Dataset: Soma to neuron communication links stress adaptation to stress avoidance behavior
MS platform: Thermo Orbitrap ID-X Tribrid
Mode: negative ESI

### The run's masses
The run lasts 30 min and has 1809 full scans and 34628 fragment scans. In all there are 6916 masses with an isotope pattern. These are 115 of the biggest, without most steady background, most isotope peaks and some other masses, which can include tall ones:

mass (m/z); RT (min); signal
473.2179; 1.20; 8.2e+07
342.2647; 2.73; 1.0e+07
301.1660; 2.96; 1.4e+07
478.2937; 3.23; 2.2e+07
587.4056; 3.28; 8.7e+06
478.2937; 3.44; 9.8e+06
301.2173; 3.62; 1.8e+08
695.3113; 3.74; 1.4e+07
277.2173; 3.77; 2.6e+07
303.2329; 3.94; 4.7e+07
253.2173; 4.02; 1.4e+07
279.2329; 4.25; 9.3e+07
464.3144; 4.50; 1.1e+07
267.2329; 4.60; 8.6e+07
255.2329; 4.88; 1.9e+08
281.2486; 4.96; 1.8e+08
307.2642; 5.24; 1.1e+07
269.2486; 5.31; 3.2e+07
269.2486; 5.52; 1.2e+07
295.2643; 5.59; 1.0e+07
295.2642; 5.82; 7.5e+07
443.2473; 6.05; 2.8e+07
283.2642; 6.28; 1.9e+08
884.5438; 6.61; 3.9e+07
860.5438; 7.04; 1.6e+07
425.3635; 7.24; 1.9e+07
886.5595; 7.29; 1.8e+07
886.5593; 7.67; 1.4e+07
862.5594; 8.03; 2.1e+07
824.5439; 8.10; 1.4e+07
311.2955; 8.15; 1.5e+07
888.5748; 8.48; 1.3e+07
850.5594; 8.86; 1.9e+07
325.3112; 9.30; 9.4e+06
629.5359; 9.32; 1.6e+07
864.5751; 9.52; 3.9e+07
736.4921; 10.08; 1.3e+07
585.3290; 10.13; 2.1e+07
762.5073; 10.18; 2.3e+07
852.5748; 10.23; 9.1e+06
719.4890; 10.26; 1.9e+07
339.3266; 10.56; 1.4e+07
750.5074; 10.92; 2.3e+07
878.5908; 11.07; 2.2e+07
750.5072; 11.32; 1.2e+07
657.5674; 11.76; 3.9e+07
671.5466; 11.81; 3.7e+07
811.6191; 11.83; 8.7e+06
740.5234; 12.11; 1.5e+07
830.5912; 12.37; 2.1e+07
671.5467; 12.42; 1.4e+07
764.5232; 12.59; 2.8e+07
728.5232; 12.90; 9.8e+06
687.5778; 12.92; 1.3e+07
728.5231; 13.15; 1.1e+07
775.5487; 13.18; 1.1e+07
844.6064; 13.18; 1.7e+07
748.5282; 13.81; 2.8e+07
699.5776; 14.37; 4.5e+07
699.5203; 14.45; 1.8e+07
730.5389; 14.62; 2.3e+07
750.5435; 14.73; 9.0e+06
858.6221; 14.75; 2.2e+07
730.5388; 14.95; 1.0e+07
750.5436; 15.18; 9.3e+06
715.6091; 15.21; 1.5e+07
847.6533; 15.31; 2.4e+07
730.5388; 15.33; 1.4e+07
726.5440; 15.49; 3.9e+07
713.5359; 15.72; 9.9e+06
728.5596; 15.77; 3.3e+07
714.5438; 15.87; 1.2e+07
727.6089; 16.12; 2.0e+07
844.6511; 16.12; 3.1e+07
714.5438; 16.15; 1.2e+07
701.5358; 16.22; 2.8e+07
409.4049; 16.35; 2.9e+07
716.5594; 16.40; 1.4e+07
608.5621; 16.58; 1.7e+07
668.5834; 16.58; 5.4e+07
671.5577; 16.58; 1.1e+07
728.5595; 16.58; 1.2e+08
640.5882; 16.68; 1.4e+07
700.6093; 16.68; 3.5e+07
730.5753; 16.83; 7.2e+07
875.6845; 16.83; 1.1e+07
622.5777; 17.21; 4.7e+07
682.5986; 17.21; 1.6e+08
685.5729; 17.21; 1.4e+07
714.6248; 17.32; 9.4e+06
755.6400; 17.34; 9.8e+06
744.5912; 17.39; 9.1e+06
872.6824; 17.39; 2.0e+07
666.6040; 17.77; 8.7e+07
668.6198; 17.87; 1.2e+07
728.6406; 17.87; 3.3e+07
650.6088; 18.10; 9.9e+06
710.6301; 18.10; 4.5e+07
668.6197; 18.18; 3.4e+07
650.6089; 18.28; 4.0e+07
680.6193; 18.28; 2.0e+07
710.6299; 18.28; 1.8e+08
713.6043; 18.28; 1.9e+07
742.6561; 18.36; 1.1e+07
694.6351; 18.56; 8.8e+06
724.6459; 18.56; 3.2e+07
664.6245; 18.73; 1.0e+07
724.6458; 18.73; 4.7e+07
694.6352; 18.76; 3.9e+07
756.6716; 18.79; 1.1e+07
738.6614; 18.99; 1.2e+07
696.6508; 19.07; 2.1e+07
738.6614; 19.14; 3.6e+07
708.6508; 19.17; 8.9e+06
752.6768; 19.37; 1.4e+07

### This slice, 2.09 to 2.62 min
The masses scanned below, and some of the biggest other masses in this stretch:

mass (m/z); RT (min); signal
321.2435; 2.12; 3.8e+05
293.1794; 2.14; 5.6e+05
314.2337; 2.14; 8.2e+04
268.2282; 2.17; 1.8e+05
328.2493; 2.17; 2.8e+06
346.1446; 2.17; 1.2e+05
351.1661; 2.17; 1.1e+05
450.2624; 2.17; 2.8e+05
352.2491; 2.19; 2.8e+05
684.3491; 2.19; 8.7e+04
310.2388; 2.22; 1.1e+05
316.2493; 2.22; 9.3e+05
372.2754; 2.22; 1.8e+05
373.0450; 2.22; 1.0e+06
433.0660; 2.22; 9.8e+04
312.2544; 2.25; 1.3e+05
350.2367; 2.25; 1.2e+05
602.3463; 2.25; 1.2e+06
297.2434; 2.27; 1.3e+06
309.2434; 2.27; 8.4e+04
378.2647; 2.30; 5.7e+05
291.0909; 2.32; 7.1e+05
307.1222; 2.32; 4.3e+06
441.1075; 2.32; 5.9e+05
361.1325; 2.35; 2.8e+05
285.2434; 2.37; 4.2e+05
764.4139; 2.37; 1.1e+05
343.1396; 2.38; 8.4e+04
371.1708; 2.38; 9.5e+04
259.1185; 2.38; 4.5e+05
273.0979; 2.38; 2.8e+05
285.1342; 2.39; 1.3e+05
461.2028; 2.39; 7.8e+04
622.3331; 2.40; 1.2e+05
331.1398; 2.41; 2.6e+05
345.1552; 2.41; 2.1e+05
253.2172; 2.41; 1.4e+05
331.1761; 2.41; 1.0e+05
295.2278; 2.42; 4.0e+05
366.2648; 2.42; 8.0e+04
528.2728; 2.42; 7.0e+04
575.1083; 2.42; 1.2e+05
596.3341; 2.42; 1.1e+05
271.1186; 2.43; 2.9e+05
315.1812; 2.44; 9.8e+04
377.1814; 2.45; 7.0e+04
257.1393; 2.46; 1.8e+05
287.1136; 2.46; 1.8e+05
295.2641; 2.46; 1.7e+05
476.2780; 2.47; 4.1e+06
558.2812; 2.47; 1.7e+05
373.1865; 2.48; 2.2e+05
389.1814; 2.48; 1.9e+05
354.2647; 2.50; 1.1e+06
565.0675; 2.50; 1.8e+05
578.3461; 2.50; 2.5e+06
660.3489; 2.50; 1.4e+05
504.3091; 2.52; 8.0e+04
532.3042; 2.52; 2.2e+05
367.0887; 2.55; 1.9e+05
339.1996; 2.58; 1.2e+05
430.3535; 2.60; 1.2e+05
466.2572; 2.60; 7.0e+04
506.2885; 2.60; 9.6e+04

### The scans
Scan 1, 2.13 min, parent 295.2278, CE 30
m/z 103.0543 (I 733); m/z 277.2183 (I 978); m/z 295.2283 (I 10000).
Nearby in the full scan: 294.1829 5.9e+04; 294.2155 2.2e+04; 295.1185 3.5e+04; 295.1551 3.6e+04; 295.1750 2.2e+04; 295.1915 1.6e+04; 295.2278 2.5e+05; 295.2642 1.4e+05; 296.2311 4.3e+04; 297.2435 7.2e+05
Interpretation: C18H31O3-; most likely C18H32O3 as [M-H]-. No structure assigned. This scan alone may not settle the call. Confidence 0.82. The spectrum may be mixed.
Annotated peaks: 295.2283 = C18H31O3- precursor; 277.2183 = C18H29O2- (H2O lost)

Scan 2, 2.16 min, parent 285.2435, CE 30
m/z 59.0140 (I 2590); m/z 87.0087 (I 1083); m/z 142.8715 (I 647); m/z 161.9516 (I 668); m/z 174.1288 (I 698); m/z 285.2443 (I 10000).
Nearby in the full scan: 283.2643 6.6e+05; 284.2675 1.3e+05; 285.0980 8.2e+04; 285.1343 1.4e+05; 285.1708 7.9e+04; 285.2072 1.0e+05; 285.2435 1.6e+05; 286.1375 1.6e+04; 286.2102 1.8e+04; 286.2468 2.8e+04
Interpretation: Best ion formula, uncertain: C17H33O3-. This scan alone may not settle the call. Confidence 0.85. The spectrum may be mixed.
Annotated peaks: 285.2443 = C17H33O3- precursor; 87.0087 = C3H3O3-; 59.0140 = C2H3O2-

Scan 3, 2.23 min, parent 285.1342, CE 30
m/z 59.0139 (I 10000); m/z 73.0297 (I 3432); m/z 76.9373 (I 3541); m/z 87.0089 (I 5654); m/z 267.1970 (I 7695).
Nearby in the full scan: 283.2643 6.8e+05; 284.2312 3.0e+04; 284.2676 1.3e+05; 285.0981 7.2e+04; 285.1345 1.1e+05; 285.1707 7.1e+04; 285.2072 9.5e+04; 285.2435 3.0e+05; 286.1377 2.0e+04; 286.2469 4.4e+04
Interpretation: The ion is C14H21O6-. Confidence 0.91.
Annotated peaks: 87.0089 = C3H3O3-; 73.0297 = C3H5O2-; 59.0139 = C2H3O2-

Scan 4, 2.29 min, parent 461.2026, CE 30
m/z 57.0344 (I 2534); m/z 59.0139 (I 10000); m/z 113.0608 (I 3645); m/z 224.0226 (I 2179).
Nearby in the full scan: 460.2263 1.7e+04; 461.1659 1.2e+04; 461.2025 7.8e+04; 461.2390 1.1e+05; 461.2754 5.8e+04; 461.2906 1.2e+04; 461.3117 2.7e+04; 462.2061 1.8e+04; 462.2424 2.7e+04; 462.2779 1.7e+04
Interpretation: The ion is C21H33O11-. Confidence 0.96.
Annotated peaks: 113.0608 = C6H9O2-; 59.0139 = C2H3O2-; 57.0344 = C3H5O-

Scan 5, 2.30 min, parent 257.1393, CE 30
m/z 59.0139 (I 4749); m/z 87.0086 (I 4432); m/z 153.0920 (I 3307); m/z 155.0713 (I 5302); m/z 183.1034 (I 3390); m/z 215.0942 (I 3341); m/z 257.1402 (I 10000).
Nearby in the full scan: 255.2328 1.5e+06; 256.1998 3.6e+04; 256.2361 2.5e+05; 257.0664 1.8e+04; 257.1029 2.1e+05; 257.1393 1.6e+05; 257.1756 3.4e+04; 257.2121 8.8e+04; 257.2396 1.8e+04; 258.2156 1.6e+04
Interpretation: The ion is C13H21O5-. Confidence 0.96.
Annotated peaks: 257.1402 = C13H21O5- precursor; 183.1034 = C10H15O3- (C3H6O2 lost); 155.0713 = C8H11O3-; 153.0920 = C9H13O2-; 87.0086 = C3H3O3-; 59.0139 = C2H3O2-

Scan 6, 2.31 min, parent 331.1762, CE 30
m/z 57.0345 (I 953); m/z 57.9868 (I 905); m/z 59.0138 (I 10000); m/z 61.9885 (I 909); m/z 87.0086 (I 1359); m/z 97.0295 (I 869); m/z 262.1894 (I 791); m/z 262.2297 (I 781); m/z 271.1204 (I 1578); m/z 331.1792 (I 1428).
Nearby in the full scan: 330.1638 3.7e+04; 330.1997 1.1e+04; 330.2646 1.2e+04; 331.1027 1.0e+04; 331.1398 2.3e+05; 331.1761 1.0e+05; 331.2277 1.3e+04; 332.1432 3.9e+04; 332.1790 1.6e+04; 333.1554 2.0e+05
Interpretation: The ion is C16H27O7-. Confidence 0.98.
Annotated peaks: 331.1792 = C16H27O7- precursor; 97.0295 = C5H5O2-; 87.0086 = C3H3O3-; 59.0138 = C2H3O2-; 57.0345 = C3H5O-

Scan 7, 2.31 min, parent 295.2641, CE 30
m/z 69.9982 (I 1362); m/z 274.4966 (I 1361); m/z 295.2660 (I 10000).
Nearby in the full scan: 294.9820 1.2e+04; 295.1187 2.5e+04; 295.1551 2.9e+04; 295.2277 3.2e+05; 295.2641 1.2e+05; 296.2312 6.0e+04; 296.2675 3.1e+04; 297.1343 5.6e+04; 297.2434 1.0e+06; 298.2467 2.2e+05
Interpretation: The ion is C19H35O2-. This scan alone may not settle the call. The spectrum may be mixed.

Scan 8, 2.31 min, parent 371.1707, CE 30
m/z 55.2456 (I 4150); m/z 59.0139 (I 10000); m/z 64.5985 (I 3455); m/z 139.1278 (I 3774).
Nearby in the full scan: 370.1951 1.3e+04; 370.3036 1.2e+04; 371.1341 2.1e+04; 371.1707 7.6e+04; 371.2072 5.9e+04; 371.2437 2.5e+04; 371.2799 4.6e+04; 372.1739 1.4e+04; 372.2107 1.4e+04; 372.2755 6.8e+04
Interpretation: The ion is C18H27O8-. This scan alone may not settle the call. Some main peaks are unassigned, so the spectrum may be mixed. The spectrum may be mixed.

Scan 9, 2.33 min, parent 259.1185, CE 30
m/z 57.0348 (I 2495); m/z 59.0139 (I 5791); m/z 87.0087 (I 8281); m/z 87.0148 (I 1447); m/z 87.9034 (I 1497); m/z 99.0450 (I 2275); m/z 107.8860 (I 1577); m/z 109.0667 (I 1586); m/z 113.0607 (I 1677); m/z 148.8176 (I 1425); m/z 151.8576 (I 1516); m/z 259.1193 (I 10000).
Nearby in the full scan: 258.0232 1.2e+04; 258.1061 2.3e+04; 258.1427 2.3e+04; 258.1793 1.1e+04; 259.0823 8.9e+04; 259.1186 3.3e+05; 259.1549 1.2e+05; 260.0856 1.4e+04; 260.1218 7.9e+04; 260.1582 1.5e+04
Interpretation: The ion is C12H19O6-. Confidence 0.99.
Annotated peaks: 259.1193 = C12H19O6- precursor; 113.0607 = C6H9O2-; 109.0667 = C7H9O-; 99.0450 = C5H7O2-; 87.0087 = C3H3O3-; 59.0139 = C2H3O2-; 57.0348 = C3H5O-

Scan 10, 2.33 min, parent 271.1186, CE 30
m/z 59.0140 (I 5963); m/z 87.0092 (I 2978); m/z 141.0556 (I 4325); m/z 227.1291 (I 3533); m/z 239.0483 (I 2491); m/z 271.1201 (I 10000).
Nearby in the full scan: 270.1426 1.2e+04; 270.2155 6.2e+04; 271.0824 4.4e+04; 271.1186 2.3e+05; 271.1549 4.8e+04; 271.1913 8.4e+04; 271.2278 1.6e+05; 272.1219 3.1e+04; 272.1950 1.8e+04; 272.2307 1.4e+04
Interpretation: The ion is C13H19O6-. Confidence 0.95.
Annotated peaks: 271.1201 = C13H19O6- precursor; 227.1291 = C12H19O4- (CO2 lost); 141.0556 = C7H9O3-; 87.0092 = C3H3O3-; 59.0140 = C2H3O2-
Structure candidates for C13H20O6 [M-H]-, most likely first: 8% Asperitaconic acid B, C=C(C(=O)O)C(CCCCCCOC(C)=O)C(=O)O; 5% 6-Acetoxy-piliformic-acid, CC(=O)OCCCCCC=C(C(=O)O)C(C)C(=O)O; 87% none of these

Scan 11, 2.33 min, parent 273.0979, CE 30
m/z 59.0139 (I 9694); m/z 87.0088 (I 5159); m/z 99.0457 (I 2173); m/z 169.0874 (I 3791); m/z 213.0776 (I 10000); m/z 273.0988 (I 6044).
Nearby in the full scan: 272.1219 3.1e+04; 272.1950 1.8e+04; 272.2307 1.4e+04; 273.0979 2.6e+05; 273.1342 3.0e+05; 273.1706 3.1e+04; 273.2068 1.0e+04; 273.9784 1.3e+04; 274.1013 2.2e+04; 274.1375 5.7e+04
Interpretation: The ion is C12H17O7-. Confidence 0.99.
Annotated peaks: 273.0988 = C12H17O7- precursor; 213.0776 = C10H13O5- (C2H4O2 lost); 169.0874 = C9H13O3-; 99.0457 = C5H7O2-; 87.0088 = C3H3O3-; 59.0139 = C2H3O2-

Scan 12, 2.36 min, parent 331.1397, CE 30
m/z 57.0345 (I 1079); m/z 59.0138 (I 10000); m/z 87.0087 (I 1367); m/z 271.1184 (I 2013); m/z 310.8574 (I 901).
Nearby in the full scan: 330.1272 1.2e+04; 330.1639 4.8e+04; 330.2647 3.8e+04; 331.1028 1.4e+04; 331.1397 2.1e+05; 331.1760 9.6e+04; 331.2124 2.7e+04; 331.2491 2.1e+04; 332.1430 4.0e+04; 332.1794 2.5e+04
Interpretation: The ion is C15H23O8-. Confidence 0.99.
Annotated peaks: 271.1184 = C13H19O6- (C2H4O2 lost); 87.0087 = C3H3O3-; 59.0138 = C2H3O2-; 57.0345 = C3H5O-

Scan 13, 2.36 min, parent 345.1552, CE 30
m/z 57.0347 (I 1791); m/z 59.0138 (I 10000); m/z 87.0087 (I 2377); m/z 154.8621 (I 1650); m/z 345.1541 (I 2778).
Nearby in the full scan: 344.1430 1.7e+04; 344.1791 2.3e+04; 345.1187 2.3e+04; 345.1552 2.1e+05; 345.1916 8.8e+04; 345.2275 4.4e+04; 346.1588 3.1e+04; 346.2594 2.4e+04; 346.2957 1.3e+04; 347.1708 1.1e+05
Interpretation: The ion is C16H25O8-. Confidence 0.96.
Annotated peaks: 345.1541 = C16H25O8- precursor; 87.0087 = C3H3O3-; 59.0138 = C2H3O2-; 57.0347 = C3H5O-

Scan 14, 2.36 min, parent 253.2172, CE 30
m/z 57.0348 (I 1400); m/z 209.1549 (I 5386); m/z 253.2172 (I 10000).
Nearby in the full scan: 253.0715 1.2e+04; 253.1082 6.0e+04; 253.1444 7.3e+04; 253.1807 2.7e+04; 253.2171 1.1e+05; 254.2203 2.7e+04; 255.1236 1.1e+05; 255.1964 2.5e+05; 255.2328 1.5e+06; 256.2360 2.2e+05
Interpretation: C16H29O2-; most likely C16H30O2 as [M-H]-. No structure assigned. Confidence 0.98.
Annotated peaks: 253.2172 = C16H29O2- precursor; 209.1549 = C13H21O2- (C3H8 lost); 57.0348 = C3H5O-

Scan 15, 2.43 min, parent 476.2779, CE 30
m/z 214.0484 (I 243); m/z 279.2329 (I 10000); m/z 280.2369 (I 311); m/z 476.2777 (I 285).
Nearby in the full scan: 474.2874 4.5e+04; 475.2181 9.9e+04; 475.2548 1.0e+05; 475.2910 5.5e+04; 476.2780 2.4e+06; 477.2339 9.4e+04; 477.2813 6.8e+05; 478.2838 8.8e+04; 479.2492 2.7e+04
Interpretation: Fragments are those of a lysophosphatidylethanolamine. Mass fits LPE 18:2, C23H44NO7P, as [M-H]-.
Annotated peaks: 476.2777 = C23H43NO7P- precursor; 279.2329 = C18H31O2-

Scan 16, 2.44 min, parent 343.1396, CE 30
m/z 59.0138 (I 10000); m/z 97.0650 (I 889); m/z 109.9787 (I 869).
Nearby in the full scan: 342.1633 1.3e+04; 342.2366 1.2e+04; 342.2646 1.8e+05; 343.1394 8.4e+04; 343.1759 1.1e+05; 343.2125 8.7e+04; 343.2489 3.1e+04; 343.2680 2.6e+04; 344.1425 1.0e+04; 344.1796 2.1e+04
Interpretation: Best ion formula, uncertain: C16H23O8-. Confidence 0.72. The spectrum may be mixed.
Annotated peaks: 97.0650 = C6H9O-; 59.0138 = C2H3O2-

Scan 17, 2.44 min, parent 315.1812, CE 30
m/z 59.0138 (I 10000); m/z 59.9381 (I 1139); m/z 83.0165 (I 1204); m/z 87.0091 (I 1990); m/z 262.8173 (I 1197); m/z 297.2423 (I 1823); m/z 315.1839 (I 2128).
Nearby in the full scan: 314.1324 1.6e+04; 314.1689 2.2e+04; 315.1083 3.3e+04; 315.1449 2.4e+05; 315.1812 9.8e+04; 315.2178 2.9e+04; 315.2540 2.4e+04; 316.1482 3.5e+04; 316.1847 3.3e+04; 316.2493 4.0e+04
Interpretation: The ion is C16H27O6-. This scan alone may not settle the call. Confidence 0.97. The spectrum may be mixed.
Annotated peaks: 315.1839 = C16H27O6- precursor; 87.0091 = C3H3O3-; 59.0138 = C2H3O2-

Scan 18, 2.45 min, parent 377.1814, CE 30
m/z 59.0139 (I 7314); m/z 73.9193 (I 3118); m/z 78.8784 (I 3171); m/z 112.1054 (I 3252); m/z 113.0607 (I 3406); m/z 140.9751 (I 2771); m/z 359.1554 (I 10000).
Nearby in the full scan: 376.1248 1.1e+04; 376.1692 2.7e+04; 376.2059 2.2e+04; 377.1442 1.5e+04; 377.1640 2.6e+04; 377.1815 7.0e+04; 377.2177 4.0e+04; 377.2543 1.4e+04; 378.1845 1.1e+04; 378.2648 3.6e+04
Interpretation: Best ion formula, uncertain: C17H29O9-. This scan alone may not settle the call. Some main peaks are unassigned, so the spectrum may be mixed. The spectrum may be mixed.

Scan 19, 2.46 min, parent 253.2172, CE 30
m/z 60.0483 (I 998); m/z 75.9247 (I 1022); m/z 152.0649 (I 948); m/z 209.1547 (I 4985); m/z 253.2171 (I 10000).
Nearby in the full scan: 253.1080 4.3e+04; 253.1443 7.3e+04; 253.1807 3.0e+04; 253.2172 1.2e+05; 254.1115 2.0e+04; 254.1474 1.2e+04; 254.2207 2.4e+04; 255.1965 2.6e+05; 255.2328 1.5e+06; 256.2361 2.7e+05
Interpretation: C16H29O2-; most likely C16H30O2 as [M-H]-. No structure assigned. Confidence 0.74. The spectrum may be mixed.
Annotated peaks: 253.2171 = C16H29O2- precursor; 209.1547 = C13H21O2- (C3H8 lost)

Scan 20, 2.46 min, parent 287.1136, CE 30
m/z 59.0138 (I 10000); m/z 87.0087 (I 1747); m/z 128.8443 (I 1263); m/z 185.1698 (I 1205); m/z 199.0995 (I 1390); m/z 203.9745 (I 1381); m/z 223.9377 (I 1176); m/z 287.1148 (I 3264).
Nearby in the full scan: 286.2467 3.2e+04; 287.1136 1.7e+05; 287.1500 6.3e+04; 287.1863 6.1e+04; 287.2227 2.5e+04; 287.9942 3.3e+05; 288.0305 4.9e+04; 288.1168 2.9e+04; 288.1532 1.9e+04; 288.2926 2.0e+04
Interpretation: Best ion formula, uncertain: C13H19O7-. Confidence 0.56.
Annotated peaks: 287.1148 = C13H19O7- precursor; 87.0087 = C3H3O3-; 59.0138 = C2H3O2-

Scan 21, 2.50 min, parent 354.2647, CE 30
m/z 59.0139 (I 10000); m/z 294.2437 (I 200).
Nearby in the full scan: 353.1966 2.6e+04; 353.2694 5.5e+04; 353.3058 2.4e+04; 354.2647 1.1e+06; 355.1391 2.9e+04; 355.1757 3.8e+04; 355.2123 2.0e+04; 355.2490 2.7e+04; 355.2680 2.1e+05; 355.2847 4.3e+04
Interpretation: The ion is C20H36NO4-. Confidence 0.98.
Annotated peaks: 59.0139 = C2H3O2-

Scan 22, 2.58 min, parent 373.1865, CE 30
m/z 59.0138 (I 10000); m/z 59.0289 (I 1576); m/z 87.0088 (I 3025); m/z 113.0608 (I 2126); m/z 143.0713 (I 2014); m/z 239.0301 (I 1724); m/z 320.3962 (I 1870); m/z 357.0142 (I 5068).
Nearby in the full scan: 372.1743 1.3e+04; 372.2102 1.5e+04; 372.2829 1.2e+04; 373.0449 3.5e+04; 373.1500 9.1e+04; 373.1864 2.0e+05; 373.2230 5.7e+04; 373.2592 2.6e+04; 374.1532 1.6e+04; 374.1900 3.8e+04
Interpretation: The ion is C18H29O8-. This scan alone may not settle the call. Confidence 0.96. The spectrum may be mixed.
Annotated peaks: 143.0713 = C7H11O3-; 113.0608 = C6H9O2-; 87.0088 = C3H3O3-; 59.0138 = C2H3O2-

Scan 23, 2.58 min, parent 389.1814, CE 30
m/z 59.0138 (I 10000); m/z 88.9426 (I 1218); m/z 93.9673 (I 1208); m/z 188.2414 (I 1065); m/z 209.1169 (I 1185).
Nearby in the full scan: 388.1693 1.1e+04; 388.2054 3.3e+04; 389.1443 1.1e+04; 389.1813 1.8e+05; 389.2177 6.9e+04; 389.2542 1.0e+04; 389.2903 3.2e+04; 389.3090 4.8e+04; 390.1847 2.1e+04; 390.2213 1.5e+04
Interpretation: Best ion formula, uncertain: C18H29O9-. Confidence 0.57.
Annotated peaks: 59.0138 = C2H3O2-

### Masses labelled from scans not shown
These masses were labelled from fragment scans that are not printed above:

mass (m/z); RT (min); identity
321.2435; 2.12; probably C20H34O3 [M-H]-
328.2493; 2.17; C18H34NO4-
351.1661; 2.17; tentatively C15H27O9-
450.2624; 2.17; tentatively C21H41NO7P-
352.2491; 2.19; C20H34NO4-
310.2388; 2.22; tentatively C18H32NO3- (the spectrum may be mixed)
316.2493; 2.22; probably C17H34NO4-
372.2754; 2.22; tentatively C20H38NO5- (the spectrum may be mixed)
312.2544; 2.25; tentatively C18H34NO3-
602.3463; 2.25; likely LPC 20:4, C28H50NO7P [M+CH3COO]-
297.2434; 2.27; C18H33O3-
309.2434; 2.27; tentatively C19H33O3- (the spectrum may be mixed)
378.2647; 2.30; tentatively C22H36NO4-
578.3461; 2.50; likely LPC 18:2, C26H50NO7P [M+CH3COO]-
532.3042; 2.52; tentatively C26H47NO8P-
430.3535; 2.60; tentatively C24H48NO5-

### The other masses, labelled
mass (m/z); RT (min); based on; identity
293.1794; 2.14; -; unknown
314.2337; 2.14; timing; probably [M+HCOO]- of the molecule that gives 328.2493 (C16H31NO2)
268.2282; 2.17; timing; probably [M-H]- of the molecule that gives 328.2493 (C16H31NO2)
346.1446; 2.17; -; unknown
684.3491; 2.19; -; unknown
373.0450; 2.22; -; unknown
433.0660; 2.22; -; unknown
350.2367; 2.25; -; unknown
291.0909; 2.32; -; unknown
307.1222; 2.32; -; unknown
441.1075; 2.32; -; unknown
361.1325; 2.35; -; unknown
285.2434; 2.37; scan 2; tentatively C17H33O3- (the spectrum may be mixed)
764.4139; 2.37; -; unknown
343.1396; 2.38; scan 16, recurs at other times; tentatively C16H23O8- (the spectrum may be mixed) (perhaps background, or a peak's tail)
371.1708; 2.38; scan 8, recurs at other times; probably C18H27O8- (the spectrum may be mixed) (perhaps background, or a peak's tail)
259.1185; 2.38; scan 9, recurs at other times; C12H19O6- (perhaps background, or a peak's tail)
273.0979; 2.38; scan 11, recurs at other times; C12H17O7- (perhaps background, or a peak's tail)
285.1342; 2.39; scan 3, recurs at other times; C14H21O6- (perhaps background, or a peak's tail)
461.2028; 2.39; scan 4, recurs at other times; C21H33O11- (perhaps background, or a peak's tail)
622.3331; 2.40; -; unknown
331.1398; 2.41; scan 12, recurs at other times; C15H23O8- (perhaps background, or a peak's tail)
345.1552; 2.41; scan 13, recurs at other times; C16H25O8- (perhaps background, or a peak's tail)
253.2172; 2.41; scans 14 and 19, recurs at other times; probably C16H30O2 [M-H]- (perhaps background, or a peak's tail)
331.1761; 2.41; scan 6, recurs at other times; C16H27O7- (perhaps background, or a peak's tail)
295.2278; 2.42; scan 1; probably C18H32O3 [M-H]- (the spectrum may be mixed)
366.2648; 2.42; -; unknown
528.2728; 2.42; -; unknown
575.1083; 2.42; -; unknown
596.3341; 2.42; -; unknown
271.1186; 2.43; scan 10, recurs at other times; C13H19O6- (perhaps background, or a peak's tail)
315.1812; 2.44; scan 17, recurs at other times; probably C16H27O6- (the spectrum may be mixed) (perhaps background, or a peak's tail)
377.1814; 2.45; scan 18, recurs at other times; tentatively C17H29O9- (the spectrum may be mixed) (perhaps background, or a peak's tail)
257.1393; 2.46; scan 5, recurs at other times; C13H21O5- (perhaps background, or a peak's tail)
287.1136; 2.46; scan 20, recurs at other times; tentatively C13H19O7- (perhaps background, or a peak's tail)
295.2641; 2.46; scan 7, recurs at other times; probably C19H35O2- (the spectrum may be mixed) (perhaps background, or a peak's tail)
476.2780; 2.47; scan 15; LPE 18:2, C23H44NO7P [M-H]-
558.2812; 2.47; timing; probably [M-H+CH3COONa]- of the molecule that gives 476.2780 (LPE 18:2)
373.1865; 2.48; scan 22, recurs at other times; probably C18H29O8- (the spectrum may be mixed) (perhaps background, or a peak's tail)
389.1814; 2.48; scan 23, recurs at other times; tentatively C18H29O9- (perhaps background, or a peak's tail)
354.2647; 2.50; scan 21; C20H36NO4-
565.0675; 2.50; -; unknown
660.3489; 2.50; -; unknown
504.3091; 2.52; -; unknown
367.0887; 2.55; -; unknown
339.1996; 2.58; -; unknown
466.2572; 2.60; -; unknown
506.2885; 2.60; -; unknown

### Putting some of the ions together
- At 2.17 min, 3 masses probably come from one molecule, C16H31NO2: 328.2493 [M+CH3COO]-, 268.2282 [M-H]- and 314.2337 [M+HCOO]-.
- At 2.47 min, 2 masses probably come from one molecule, LPE 18:2 (C23H44NO7P): 476.2780 [M-H]- and 558.2812 [M-H+CH3COONa]-.